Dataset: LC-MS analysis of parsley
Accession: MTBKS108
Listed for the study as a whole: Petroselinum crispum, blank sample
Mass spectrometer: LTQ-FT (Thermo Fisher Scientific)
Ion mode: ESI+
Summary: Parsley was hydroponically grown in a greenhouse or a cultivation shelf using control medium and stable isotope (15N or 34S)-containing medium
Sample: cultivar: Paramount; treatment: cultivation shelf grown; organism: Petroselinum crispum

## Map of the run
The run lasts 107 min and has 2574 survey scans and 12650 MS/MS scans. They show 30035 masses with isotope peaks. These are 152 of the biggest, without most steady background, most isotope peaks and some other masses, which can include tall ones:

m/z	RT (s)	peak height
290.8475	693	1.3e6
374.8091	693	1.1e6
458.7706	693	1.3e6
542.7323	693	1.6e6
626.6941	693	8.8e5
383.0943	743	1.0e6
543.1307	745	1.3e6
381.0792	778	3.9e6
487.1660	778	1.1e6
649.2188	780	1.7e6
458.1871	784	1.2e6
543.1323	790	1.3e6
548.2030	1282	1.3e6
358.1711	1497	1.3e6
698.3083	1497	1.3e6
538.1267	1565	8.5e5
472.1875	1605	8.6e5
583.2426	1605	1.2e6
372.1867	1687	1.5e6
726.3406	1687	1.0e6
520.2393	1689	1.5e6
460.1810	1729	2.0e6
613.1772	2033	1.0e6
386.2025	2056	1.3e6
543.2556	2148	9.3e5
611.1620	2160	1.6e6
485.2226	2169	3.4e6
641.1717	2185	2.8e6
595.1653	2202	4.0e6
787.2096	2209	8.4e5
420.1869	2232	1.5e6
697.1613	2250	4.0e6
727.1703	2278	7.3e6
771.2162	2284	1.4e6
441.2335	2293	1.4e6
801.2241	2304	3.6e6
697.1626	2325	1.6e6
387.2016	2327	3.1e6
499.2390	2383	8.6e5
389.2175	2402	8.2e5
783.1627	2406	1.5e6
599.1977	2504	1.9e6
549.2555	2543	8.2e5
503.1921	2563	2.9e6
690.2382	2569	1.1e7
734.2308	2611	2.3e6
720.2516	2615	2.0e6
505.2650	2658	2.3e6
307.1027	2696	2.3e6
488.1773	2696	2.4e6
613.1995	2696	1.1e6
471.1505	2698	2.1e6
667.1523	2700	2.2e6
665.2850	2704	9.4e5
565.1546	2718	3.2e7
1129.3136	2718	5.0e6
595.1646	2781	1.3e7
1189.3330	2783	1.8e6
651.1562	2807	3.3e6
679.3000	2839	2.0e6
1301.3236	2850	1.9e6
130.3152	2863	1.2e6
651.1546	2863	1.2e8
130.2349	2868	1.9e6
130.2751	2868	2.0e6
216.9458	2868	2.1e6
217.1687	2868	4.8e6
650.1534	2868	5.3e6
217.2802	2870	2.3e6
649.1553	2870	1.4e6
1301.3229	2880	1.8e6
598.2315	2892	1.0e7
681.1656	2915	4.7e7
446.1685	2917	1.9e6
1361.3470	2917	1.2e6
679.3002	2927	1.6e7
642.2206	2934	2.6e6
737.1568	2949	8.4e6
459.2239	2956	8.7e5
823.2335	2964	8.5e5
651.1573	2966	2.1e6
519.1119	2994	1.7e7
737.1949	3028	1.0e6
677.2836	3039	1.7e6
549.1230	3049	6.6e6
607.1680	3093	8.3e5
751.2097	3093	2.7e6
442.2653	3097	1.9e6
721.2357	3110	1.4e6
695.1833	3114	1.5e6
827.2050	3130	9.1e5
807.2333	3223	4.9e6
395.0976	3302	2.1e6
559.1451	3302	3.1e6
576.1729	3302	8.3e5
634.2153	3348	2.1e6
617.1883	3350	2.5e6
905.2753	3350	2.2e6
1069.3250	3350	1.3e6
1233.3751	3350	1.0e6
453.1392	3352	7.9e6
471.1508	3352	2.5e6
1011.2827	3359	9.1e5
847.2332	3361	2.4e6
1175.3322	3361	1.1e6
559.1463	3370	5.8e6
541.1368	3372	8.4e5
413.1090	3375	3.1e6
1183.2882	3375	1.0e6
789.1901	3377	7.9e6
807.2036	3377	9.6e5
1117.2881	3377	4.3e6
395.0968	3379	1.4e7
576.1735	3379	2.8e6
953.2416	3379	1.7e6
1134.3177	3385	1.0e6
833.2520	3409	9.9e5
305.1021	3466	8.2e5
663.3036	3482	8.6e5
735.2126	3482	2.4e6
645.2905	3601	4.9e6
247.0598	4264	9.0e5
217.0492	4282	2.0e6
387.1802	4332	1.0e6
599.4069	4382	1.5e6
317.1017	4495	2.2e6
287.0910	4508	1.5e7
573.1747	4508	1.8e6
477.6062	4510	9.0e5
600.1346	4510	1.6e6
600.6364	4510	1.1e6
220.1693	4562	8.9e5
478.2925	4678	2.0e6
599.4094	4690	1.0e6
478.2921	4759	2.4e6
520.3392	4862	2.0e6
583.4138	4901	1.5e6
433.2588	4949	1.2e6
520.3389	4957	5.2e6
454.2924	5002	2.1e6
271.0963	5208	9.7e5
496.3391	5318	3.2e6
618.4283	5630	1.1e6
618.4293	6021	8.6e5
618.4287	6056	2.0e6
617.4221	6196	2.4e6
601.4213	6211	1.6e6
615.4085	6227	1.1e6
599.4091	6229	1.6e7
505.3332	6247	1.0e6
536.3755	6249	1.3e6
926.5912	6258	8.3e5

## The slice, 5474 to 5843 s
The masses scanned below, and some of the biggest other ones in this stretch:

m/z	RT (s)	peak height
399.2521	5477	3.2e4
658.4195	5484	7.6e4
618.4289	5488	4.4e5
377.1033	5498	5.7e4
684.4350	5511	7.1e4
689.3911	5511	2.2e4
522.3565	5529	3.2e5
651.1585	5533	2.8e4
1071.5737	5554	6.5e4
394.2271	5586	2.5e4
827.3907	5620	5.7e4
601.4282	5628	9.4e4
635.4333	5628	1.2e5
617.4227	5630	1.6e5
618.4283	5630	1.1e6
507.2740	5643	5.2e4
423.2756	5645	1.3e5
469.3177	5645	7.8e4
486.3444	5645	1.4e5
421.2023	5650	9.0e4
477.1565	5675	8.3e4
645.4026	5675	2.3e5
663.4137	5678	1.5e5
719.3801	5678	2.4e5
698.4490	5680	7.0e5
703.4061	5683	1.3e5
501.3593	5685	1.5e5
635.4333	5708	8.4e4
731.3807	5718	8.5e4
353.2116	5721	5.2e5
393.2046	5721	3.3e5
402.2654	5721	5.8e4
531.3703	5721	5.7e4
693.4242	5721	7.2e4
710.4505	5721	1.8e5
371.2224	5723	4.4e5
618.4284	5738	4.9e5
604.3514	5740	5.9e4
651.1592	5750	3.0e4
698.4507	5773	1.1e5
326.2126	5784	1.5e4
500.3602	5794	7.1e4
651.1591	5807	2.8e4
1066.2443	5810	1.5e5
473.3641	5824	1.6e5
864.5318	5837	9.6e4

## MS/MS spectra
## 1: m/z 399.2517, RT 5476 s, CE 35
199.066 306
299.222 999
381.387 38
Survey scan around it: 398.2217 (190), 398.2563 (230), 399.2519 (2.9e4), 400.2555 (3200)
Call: Tentative formulas, best first: C17H39N2O6S+, score 0.40.

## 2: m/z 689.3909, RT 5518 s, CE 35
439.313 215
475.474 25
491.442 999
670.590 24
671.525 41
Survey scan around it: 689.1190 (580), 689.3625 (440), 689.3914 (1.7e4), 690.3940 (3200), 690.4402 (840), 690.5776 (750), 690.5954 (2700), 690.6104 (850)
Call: Not annotated.

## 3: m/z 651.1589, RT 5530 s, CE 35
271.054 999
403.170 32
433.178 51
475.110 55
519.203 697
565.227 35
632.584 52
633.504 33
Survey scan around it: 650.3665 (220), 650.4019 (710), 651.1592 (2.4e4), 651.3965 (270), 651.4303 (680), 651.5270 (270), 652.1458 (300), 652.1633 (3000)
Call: Tentative formulas, best first: C32H33ClNaO11+, score 0.13.

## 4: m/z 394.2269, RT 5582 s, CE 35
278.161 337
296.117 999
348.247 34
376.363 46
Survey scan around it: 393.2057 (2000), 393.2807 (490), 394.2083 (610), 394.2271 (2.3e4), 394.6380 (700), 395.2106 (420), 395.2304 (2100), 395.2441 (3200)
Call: No confident match or formula.

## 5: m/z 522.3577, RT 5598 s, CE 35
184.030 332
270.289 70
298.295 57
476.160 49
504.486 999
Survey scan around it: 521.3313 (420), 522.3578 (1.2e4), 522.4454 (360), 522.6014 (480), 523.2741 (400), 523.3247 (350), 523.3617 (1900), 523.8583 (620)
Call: Ion formula probably C26H53NO7P+. This scan alone may not settle the call. Some main peaks are unassigned, so the spectrum may be mixed.

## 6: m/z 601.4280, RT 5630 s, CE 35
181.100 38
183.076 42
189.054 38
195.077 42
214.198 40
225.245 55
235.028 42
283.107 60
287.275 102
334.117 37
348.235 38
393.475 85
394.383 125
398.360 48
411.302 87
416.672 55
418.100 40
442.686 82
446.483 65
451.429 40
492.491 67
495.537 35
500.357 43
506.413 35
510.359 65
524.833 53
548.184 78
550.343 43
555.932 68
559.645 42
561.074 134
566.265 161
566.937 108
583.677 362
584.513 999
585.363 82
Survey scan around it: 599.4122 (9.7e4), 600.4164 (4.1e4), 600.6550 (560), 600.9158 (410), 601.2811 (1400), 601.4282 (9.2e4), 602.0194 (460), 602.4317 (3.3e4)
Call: Ion formula probably C40H57O4+. This scan alone may not settle the call. Some main peaks are unassigned, so the spectrum may be mixed.

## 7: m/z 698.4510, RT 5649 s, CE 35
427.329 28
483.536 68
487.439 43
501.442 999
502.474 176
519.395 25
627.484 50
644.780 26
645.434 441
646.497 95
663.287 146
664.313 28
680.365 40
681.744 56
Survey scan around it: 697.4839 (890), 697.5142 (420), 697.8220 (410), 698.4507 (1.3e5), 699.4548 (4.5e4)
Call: Tentative formulas, best first: C34H70NO9P2+, score 0.28.

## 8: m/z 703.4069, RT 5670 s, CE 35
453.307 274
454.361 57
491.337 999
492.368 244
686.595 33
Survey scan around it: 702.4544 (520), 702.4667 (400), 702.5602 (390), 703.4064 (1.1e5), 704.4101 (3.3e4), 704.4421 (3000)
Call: Tentative formulas, best first: C39H59O11+, score 0.10.

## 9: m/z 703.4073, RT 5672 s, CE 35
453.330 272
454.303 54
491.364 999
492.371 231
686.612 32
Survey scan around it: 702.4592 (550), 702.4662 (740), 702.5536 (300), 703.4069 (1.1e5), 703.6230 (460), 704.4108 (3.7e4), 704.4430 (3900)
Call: Ion C46H53F2N2O2+; neutral C46H52F2N2O2, RDBE 21; structure open.
Peaks:
- 492.371 C32H48N2O2+•
- 491.364 C32H47N2O2+

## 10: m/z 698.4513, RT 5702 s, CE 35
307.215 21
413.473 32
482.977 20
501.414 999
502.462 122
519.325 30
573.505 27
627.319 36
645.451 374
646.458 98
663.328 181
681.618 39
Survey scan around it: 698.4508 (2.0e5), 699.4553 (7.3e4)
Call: Tentative formulas, best first: C41H65NO6P+, score 0.08.

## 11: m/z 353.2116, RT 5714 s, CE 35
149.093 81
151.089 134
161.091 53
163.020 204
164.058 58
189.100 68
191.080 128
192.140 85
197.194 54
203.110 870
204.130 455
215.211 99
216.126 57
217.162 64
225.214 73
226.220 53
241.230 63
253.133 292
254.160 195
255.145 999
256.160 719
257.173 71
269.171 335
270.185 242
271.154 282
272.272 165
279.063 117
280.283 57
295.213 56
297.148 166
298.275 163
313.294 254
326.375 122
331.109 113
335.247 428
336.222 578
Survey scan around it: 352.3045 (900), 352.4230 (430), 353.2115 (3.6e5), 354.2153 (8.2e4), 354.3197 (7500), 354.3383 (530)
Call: Losses from the precursor: C4H8 to 297.148.

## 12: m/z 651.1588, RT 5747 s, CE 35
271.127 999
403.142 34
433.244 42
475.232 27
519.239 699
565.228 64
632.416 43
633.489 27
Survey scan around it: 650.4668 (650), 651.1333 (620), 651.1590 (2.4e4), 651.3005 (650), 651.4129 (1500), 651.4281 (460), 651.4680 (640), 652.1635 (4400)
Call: Ion formula C29H31O17+; adduct and structure open. This scan alone may not settle the call. Some main peaks are unassigned, so the spectrum may be mixed.

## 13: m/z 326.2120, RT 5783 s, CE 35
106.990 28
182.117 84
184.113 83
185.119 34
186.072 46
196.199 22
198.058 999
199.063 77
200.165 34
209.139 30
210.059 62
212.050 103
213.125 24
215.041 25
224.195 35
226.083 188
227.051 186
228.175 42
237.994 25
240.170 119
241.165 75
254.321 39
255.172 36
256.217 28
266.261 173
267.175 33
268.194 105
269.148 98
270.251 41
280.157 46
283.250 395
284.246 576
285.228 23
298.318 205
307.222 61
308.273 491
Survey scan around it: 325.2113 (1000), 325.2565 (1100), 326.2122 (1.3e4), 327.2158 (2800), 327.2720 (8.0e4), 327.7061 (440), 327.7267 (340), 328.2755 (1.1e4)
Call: Ion formula probably C21H28NO2+. This scan alone may not settle the call. Some main peaks are unassigned, so the spectrum may be mixed.

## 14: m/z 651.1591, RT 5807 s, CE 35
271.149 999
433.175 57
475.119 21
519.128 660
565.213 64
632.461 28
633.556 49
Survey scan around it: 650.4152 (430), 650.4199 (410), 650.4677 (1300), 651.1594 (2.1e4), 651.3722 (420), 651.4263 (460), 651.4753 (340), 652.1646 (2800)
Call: Tentative formulas, best first: C26H37O15P2+, score 0.30.

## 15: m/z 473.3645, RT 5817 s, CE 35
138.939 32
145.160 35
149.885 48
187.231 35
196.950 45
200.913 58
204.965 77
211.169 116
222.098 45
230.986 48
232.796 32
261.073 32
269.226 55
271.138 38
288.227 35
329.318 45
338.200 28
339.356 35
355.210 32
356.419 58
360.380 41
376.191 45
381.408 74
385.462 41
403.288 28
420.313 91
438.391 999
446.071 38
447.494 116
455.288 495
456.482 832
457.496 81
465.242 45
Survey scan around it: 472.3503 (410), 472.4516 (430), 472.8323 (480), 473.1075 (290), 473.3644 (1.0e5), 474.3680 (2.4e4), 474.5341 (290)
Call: Ion formula probably C30H49O4+. This scan alone may not settle the call. Some main peaks are unassigned, so the spectrum may be mixed.

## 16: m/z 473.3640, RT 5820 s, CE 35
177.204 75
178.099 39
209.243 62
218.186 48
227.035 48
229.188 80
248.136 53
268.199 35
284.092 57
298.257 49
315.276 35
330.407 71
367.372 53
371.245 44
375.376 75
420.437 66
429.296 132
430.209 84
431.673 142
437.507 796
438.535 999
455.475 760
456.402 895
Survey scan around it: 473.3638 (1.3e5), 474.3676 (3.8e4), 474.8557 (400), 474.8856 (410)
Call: Ion formula probably C30H49O4+. This scan alone may not settle the call. Some main peaks are unassigned, so the spectrum may be mixed.

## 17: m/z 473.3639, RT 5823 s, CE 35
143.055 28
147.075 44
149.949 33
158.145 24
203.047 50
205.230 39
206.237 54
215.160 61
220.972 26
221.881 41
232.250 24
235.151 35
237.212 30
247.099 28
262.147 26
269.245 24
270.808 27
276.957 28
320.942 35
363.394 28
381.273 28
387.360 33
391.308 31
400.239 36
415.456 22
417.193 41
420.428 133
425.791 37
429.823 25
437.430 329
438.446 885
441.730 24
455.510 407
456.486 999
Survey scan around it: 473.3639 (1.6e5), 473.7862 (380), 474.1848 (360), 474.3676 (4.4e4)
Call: Ion formula probably C30H49O4+. This scan alone may not settle the call. Some main peaks are unassigned, so the spectrum may be mixed.

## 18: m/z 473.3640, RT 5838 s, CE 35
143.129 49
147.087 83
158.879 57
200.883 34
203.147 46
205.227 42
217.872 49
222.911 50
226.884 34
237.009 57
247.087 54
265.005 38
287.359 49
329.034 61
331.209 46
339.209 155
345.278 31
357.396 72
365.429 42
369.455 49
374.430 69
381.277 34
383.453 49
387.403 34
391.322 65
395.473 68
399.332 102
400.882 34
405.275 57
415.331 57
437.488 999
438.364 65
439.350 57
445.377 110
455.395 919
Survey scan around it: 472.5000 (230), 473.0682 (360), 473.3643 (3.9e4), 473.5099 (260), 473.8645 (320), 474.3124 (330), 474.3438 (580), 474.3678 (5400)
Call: Ion formula probably C30H49O4+. This scan alone may not settle the call. Some main peaks are unassigned, so the spectrum may be mixed.

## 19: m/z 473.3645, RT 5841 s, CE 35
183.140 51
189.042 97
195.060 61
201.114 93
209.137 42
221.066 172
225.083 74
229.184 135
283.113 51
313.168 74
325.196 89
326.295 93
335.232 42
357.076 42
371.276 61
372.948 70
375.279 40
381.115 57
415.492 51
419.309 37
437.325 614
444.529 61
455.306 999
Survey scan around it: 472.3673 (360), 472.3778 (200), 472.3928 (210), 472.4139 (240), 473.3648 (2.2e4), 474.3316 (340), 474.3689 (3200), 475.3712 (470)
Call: Ion formula probably C30H49O4+. This scan alone may not settle the call. Some main peaks are unassigned, so the spectrum may be mixed.

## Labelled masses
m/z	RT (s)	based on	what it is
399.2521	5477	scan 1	unassigned
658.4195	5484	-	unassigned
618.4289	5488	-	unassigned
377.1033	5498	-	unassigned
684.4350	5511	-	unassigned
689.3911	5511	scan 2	unassigned
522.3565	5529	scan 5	tentatively C26H53NO7P+ (the spectrum may be mixed)
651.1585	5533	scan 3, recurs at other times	unassigned (perhaps background, or a peak's tail)
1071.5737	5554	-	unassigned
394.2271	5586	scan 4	unassigned
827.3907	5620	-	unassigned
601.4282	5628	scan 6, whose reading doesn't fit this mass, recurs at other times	unassigned (perhaps background, or a peak's tail)
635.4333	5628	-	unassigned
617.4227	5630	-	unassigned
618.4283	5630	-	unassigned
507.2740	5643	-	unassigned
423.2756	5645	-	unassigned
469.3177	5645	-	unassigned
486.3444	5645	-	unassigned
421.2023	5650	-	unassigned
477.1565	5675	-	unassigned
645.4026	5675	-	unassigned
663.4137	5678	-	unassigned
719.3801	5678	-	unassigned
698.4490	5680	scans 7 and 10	unassigned
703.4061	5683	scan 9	C46H53F2N2O2+
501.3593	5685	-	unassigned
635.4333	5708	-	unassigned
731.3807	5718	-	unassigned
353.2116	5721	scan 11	unassigned
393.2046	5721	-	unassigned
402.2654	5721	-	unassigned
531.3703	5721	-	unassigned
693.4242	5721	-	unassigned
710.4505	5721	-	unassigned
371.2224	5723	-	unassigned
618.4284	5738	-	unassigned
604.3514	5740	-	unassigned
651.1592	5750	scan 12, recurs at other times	probably C29H31O17+ (the spectrum may be mixed) (perhaps background, or a peak's tail)
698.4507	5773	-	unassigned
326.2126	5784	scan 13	tentatively C21H28NO2+ (the spectrum may be mixed)
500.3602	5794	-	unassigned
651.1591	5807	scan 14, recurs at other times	unassigned (perhaps background, or a peak's tail)
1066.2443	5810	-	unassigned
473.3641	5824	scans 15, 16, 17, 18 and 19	tentatively C30H49O4+ (the spectrum may be mixed)
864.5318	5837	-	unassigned